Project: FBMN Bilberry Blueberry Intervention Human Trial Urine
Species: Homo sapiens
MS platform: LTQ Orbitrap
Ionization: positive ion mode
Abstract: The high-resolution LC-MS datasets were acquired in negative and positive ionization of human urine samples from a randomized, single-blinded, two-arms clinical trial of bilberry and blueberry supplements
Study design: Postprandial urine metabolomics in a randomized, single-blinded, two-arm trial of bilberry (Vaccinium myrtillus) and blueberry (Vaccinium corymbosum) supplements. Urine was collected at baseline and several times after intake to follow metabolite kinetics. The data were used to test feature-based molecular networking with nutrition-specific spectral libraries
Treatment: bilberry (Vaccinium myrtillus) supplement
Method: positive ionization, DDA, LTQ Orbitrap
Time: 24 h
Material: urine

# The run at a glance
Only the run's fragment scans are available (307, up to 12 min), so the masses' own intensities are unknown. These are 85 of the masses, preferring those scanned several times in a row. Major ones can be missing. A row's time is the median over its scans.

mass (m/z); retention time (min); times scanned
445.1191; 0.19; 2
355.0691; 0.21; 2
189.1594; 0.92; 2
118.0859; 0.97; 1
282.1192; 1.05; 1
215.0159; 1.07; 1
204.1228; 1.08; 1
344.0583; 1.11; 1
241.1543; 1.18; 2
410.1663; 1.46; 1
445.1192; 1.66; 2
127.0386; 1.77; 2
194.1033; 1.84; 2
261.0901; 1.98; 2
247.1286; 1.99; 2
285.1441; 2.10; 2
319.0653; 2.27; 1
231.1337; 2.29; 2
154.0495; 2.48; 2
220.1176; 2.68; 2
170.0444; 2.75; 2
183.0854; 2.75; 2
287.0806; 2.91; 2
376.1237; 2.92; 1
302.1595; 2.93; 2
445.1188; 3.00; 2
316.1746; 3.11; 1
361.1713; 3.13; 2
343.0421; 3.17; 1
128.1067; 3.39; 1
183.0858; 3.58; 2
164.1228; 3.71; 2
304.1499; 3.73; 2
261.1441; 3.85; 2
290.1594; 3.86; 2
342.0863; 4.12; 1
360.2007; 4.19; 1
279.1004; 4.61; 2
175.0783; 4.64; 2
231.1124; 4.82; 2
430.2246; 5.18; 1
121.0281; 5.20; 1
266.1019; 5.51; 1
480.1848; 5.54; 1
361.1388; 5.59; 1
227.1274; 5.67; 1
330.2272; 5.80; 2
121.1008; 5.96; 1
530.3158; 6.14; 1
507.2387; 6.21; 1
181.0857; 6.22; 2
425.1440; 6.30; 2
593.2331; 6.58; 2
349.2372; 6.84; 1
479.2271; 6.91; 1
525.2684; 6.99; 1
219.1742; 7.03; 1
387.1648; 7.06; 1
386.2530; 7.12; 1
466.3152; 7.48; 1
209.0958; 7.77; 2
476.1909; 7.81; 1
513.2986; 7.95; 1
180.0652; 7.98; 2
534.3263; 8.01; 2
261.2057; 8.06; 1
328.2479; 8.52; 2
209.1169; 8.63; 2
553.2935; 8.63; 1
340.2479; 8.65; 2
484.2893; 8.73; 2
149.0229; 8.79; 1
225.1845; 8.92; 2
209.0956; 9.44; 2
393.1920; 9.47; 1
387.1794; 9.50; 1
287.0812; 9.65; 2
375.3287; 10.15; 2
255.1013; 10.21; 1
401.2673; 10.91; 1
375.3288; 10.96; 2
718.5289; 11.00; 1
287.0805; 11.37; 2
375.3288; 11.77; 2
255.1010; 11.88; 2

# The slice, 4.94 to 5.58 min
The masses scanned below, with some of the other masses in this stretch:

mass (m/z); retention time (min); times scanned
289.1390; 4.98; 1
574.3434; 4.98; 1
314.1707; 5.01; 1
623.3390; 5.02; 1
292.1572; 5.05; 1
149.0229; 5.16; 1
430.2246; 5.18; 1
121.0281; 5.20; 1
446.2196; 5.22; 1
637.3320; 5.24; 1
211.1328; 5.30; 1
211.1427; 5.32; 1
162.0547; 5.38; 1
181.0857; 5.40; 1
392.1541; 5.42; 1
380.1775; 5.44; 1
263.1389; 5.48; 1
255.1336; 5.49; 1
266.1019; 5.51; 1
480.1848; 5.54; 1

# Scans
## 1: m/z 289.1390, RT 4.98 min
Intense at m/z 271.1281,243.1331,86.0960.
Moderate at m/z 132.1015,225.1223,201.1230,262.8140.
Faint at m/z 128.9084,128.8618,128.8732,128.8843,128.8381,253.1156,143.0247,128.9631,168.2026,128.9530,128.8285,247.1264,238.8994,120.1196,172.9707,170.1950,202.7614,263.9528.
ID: Ion C12H21N2O6+, likely [M+H]+ of C12H20N2O6; structure open. (p = 0.96). Likely class: Carboxylic acids and derivatives.
Assigned peaks: 86.0960: C5H12N+ | 132.1015: C6H14NO2+ (loss of C6H7NO4) | 201.1230: C9H17N2O3+ (loss of C3H4O3) | 225.1223: C11H17N2O3+ (loss of CH2O2 + H2O) | 243.1331: C11H19N2O4+ (loss of CH2O2) | 271.1281: C12H19N2O5+ (loss of H2O)

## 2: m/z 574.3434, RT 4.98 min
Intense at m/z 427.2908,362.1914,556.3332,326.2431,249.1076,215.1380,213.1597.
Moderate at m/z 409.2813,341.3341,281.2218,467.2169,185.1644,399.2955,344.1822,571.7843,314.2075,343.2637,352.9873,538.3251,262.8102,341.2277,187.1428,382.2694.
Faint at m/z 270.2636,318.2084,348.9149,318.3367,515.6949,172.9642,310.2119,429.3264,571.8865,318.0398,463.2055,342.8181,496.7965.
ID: Ion C26H48N5O9+, likely [M+H]+ of C26H47N5O9; structure open. (p = 0.99).
Assigned peaks: 185.1644: C10H21N2O+ | 187.1428: C9H19N2O2+ | 213.1597: C11H21N2O2+ | 215.1380: C10H19N2O3+ | 249.1076: C9H17N2O6+ | 270.2636: C14H32N5+ | 281.2218: C16H29N2O2+ | 314.2075: C15H28N3O4+ | 326.2431: C17H32N3O3+ | 341.2277: C14H33N2O7+ | 344.1822: C17H28O7+• | 362.1914: C15H28N3O7+ | 382.2694: C20H36N3O4+ (loss of C6H12N2O5) | 399.2955: C20H39N4O4+ (loss of C6H9NO5) | 556.3332: C26H46N5O8+ (loss of H2O)
Candidates for C26H47N5O9 [M+H]+, with the chance of each: CC(C)CC(N)C(=O)NC(C(=O)NC(CC(C)C)C(=O)NC(C(=O)NC(CCC(=O)O)C(=O)O)C(C)O)C(C)C (in silico), p=12% | CCC(C)C(N)C(=O)NC(C(=O)NC(CC(C)C)C(=O)NC(C(=O)NC(CCC(=O)O)C(=O)O)C(C)O)C(C)C (in silico), p=8% | not listed, p=80%

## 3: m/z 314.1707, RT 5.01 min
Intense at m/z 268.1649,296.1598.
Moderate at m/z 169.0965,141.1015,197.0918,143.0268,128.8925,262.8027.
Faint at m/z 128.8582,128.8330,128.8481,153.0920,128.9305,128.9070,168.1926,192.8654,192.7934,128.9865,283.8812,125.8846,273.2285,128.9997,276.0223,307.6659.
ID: Ion C14H24N3O5+, likely [M+H]+ of C14H23N3O5; structure open. (p = 0.97).
Assigned peaks: 141.1015: C7H13N2O+ (loss of C7H11NO4) | 169.0965: C8H13N2O2+ (loss of C6H11NO3) | 197.0918: C9H13N2O3+ (loss of C5H11NO2) | 268.1649: C13H22N3O3+ (loss of CH2O2) | 296.1598: C14H22N3O4+ (loss of H2O)
Candidates for C14H23N3O5 [M+H]+, with the chance of each: CCC1(CC)NC(=O)N(CC(=O)NC(C(=O)O)C(C)C)C1=O, p=13% | not listed, p=87%

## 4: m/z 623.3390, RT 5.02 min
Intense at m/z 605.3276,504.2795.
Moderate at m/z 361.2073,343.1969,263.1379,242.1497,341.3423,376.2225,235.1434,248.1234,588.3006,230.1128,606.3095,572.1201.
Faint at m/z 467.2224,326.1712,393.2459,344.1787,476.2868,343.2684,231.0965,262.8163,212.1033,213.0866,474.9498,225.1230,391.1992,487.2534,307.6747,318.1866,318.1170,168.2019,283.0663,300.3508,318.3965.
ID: Ion formula probably C29H47N6O9+. (p = 0.83).
Assigned peaks: 230.1128: C9H16N3O4+ | 235.1434: C13H19N2O2+ | 242.1497: C11H20N3O3+ | 248.1234: C9H18N3O5+ | 263.1379: C14H19N2O3+ | 343.1969: C15H27N4O5+ | 361.2073: C15H29N4O6+ | 376.2225: C20H30N3O4+ | 467.2224: C20H31N6O7+ (loss of C9H16O2) | 504.2795: C25H38N5O6+ (loss of C4H9NO3) | 588.3006: C29H42N5O8+ (loss of H2O + NH3) | 605.3276: C29H45N6O8+ (loss of H2O)

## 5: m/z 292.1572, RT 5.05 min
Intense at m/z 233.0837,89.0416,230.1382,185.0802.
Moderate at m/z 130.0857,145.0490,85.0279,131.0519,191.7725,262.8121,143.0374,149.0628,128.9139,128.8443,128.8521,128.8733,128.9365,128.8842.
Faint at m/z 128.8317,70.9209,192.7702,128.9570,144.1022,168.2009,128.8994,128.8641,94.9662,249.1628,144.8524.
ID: Neutral losses: C3H9N to 233.0837. Tentative formulas, best first: C13H26NO4S+, score 0.74. The first would be C13H25NO4S as [M+H]+. Assuming C13H26NO4S+: assigned ions: 233.0837 C10H17O4S+, 230.1382 C11H20NO4+, 185.0802 C9H13O4+, 149.0628 C6H13O2S+, 145.0490 C6H9O4+, 131.0519 C6H11OS+, 130.0857 C6H12NO2+, 89.0416 C4H9S+, 85.0279 C4H5O2+. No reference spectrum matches.

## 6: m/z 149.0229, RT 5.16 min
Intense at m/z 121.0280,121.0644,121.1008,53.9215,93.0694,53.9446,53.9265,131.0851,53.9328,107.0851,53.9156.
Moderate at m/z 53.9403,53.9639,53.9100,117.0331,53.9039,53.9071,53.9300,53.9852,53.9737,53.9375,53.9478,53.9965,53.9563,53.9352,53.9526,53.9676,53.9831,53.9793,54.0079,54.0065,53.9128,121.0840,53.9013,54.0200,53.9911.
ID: Ion formula probably C8H5O3+. Much of the strong signal is not assigned to this ion.

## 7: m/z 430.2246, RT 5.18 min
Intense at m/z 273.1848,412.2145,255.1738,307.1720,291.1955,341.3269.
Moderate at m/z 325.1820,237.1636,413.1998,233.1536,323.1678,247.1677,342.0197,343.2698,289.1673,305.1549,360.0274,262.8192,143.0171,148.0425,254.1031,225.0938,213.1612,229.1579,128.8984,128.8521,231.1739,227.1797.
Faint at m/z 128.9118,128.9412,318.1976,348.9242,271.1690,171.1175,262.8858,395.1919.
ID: Ion formula probably C21H36NO6S+. (p = 0.81).
Assigned peaks: 148.0425: C5H10NO2S+ | 225.0938: C12H17O2S+ | 227.1797: C17H23+ | 229.1579: C16H21O+ | 231.1739: C16H23O+ (loss of C5H13NO5S) | 233.1536: C15H21O2+ (loss of C6H15NO4S) | 237.1636: C18H21+ | 247.1677: C16H23O2+ (loss of C5H13NO4S) | 255.1738: C18H23O+ | 271.1690: C18H23O2+ | 273.1848: C18H25O2+ | 291.1955: C18H27O3+ (loss of C3H9NO3S) | 307.1720: C18H27O2S+ (loss of C3H9NO4) | 323.1678: C18H27O3S+ (loss of C3H9NO3) | 325.1820: C18H29O3S+ (loss of C3H7NO3) | 412.2145: C21H34NO5S+ (loss of H2O)

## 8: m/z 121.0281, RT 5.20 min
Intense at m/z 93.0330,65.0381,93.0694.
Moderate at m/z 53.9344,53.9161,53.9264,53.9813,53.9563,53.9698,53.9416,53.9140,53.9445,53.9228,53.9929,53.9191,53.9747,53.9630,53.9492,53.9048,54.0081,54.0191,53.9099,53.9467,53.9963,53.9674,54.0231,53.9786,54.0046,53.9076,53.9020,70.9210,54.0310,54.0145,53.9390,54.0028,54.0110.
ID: The ion is C7H5O2+. Much of the strong signal is not assigned to this ion.

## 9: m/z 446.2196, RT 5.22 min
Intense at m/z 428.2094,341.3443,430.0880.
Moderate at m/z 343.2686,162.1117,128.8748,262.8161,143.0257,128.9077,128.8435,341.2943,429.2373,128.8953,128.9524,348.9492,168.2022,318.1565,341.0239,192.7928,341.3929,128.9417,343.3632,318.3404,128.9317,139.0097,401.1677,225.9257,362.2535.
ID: Ion formula probably C24H33ClN3O3+. Much of the strong signal is not assigned to this ion.

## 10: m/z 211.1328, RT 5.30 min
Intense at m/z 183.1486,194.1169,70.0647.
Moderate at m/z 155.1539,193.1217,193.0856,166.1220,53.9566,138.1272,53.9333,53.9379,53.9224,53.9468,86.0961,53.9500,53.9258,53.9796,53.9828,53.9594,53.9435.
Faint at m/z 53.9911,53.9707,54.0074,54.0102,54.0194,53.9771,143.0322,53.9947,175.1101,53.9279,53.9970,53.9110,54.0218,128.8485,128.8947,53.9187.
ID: Neutral losses: H2O to 193.1217. No confident formula. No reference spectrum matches.

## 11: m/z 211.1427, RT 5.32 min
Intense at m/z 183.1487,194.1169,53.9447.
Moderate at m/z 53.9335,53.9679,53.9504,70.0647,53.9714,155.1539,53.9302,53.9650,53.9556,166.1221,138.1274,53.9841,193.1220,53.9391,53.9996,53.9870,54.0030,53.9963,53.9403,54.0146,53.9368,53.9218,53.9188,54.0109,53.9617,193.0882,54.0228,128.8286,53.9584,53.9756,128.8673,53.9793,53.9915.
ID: Neutral losses: NH3 to 194.1169, CO to 183.1487, CH3NO to 166.1221. No confident formula. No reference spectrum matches.

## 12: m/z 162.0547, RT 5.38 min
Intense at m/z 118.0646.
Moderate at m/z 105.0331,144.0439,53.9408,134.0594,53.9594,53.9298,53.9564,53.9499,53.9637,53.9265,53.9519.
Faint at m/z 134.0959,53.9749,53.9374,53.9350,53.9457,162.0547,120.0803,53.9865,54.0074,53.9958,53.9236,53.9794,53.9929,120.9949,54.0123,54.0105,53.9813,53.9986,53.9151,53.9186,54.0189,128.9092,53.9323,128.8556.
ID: Ion C9H8NO2+, likely [M+H]+ of C9H7NO2; structure open. (p = 1.00).
Assigned peaks: 105.0331: C7H5O+ (loss of C2H3NO) | 118.0646: C8H8N+ (loss of CO2) | 134.0594: C8H8NO+ (loss of CO) | 144.0439: C9H6NO+ (loss of H2O) | 162.0547: C9H8NO2+ (precursor)
Candidates for C9H7NO2 [M+H]+, with the chance of each: Indole-3-carboxylic acid, O=C(O)c1c[nH]c2ccccc12, p=24% | Indole-5-carboxylic acid, O=C(O)c1ccc2[nH]ccc2c1, p=7% | not listed, p=69%

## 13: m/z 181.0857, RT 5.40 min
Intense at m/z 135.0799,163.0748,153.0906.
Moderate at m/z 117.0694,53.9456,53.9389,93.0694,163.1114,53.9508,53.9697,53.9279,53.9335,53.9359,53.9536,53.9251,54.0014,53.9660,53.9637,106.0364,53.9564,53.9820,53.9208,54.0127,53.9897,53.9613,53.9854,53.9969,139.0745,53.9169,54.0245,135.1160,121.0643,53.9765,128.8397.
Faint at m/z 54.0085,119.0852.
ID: Ion C10H13O3+, likely [M+H]+ of C10H12O3; structure open. (p = 0.79).
Assigned peaks: 93.0694: C7H9+ (loss of C3H4O3) | 117.0694: C9H9+ (loss of CH2O2 + H2O) | 119.0852: C9H11+ (loss of CH2O3) | 121.0643: C8H9O+ (loss of C2H4O2) | 135.0799: C9H11O+ (loss of CH2O2) | 139.0745: C8H11O2+ (loss of C2H2O) | 153.0906: C9H13O2+ (loss of CO) | 163.0748: C10H11O2+ (loss of H2O)

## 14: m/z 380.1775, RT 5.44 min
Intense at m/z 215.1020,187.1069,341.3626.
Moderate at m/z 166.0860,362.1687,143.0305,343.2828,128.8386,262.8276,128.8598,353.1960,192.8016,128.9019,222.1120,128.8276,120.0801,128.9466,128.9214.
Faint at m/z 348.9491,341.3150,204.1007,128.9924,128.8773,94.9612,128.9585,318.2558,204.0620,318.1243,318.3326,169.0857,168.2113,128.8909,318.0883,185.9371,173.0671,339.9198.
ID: No confident formula. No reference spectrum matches.

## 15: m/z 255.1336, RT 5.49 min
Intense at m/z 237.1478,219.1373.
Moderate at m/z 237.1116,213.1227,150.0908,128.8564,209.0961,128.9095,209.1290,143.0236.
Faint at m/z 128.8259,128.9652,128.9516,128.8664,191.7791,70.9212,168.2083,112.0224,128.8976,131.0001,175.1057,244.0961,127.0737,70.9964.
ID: Ion formula probably C12H19N2O4+. This ion alone may not settle the call. Much of the strong signal is not assigned to this ion.

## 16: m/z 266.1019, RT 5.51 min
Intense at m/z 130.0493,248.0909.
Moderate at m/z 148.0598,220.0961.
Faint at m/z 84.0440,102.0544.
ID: [M+H]+ of C13H15NO5; best candidate, uncertain: N-Phenylacetylglutamic acid, O=C(O)CCC(NC(=O)Cc1ccccc1)C(=O)O. (p = 0.51). Likely class: Carboxylic acids and derivatives.
Assigned peaks: 84.0440: C4H6NO+ (loss of C9H10O4) | 130.0493: C5H8NO3+ (loss of C8H8O2) | 148.0598: C5H10NO4+ (loss of C8H6O) | 220.0961: C12H14NO3+ (loss of CH2O2) | 248.0909: C13H14NO4+ (loss of H2O)
Candidates for C13H15NO5 [M+H]+, with the chance of each: N-Phenylacetylglutamic acid, O=C(O)CCC(NC(=O)Cc1ccccc1)C(=O)O, p=51% | not listed, p=49%

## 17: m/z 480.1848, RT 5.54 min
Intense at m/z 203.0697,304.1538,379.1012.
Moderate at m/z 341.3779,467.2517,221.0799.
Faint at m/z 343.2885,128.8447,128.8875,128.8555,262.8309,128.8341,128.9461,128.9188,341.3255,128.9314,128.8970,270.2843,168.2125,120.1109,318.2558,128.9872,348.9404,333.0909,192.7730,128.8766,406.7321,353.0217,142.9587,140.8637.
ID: Tentative formulas, best first: C23H30NO10+, score 0.18. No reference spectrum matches.

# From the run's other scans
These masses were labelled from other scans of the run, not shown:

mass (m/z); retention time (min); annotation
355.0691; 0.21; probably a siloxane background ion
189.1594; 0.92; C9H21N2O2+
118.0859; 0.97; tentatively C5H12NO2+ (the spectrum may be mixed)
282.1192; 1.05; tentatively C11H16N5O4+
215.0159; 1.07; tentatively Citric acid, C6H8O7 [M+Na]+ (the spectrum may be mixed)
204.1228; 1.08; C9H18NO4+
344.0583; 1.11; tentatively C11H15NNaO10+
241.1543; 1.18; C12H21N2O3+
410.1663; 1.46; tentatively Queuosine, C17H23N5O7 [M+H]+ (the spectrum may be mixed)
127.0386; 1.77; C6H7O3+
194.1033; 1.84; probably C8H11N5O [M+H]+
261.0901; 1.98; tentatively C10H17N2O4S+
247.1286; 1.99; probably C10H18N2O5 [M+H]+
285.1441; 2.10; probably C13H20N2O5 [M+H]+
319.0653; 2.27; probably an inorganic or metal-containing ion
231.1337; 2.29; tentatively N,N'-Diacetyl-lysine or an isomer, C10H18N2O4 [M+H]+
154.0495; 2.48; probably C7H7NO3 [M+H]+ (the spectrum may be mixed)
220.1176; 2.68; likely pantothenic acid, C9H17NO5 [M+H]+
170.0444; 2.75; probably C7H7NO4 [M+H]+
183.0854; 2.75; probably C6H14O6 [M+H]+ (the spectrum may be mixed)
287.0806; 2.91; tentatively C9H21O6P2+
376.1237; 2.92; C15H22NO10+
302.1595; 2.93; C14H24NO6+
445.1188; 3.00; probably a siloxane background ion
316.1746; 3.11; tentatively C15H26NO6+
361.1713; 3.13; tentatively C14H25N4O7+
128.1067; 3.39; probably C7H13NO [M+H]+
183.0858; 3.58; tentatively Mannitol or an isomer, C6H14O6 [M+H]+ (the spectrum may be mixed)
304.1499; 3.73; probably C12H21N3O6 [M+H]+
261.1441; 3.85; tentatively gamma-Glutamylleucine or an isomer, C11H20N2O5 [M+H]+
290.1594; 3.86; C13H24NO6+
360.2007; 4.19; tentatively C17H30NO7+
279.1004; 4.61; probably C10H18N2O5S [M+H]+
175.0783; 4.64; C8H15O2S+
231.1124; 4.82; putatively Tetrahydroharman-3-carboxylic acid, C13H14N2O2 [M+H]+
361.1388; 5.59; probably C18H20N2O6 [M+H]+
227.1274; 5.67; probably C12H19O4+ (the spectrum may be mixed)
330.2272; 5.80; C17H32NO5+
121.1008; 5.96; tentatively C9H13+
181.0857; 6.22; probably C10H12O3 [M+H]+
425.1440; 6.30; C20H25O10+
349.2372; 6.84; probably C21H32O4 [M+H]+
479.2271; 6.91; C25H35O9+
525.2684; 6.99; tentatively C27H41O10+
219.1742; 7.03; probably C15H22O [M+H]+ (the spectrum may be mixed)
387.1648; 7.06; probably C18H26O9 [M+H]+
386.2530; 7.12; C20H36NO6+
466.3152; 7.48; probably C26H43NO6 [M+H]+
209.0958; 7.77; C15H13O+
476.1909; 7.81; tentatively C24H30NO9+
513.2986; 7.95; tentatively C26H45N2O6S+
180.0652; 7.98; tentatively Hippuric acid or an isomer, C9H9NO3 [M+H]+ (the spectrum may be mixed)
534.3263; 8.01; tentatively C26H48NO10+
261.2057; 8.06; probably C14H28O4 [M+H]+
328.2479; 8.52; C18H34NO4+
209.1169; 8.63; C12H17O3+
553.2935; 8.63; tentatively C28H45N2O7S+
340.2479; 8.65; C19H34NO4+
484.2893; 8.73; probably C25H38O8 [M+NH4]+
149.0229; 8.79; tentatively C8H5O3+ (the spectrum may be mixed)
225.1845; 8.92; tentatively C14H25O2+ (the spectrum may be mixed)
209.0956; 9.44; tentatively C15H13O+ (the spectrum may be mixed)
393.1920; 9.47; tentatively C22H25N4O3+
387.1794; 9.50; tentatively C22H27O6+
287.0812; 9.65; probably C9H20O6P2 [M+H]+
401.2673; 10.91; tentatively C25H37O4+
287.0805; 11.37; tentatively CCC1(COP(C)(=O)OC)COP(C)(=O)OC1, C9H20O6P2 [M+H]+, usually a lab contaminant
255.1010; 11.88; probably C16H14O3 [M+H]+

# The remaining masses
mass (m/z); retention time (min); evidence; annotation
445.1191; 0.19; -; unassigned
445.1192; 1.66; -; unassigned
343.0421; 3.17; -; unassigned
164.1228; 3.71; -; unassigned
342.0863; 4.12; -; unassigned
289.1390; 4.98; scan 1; probably C12H20N2O6 [M+H]+
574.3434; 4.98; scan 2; probably C26H47N5O9 [M+H]+
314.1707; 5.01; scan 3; probably C14H23N3O5 [M+H]+
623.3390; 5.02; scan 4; tentatively C29H47N6O9+
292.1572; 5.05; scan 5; unassigned
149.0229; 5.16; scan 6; tentatively C8H5O3+ (the spectrum may be mixed)
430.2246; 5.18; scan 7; tentatively C21H36NO6S+
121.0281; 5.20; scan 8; probably C7H5O2+ (the spectrum may be mixed)
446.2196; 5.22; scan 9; tentatively C24H33ClN3O3+ (the spectrum may be mixed)
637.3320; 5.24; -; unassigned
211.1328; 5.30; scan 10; unassigned
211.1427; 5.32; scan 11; unassigned
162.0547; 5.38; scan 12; probably C9H7NO2 [M+H]+
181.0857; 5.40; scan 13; probably C10H12O3 [M+H]+
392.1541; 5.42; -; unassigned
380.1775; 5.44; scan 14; unassigned
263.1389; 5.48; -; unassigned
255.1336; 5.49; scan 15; tentatively C12H19N2O4+ (the spectrum may be mixed)
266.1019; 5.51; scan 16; tentatively N-Phenylacetylglutamic acid, C13H15NO5 [M+H]+
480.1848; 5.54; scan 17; unassigned
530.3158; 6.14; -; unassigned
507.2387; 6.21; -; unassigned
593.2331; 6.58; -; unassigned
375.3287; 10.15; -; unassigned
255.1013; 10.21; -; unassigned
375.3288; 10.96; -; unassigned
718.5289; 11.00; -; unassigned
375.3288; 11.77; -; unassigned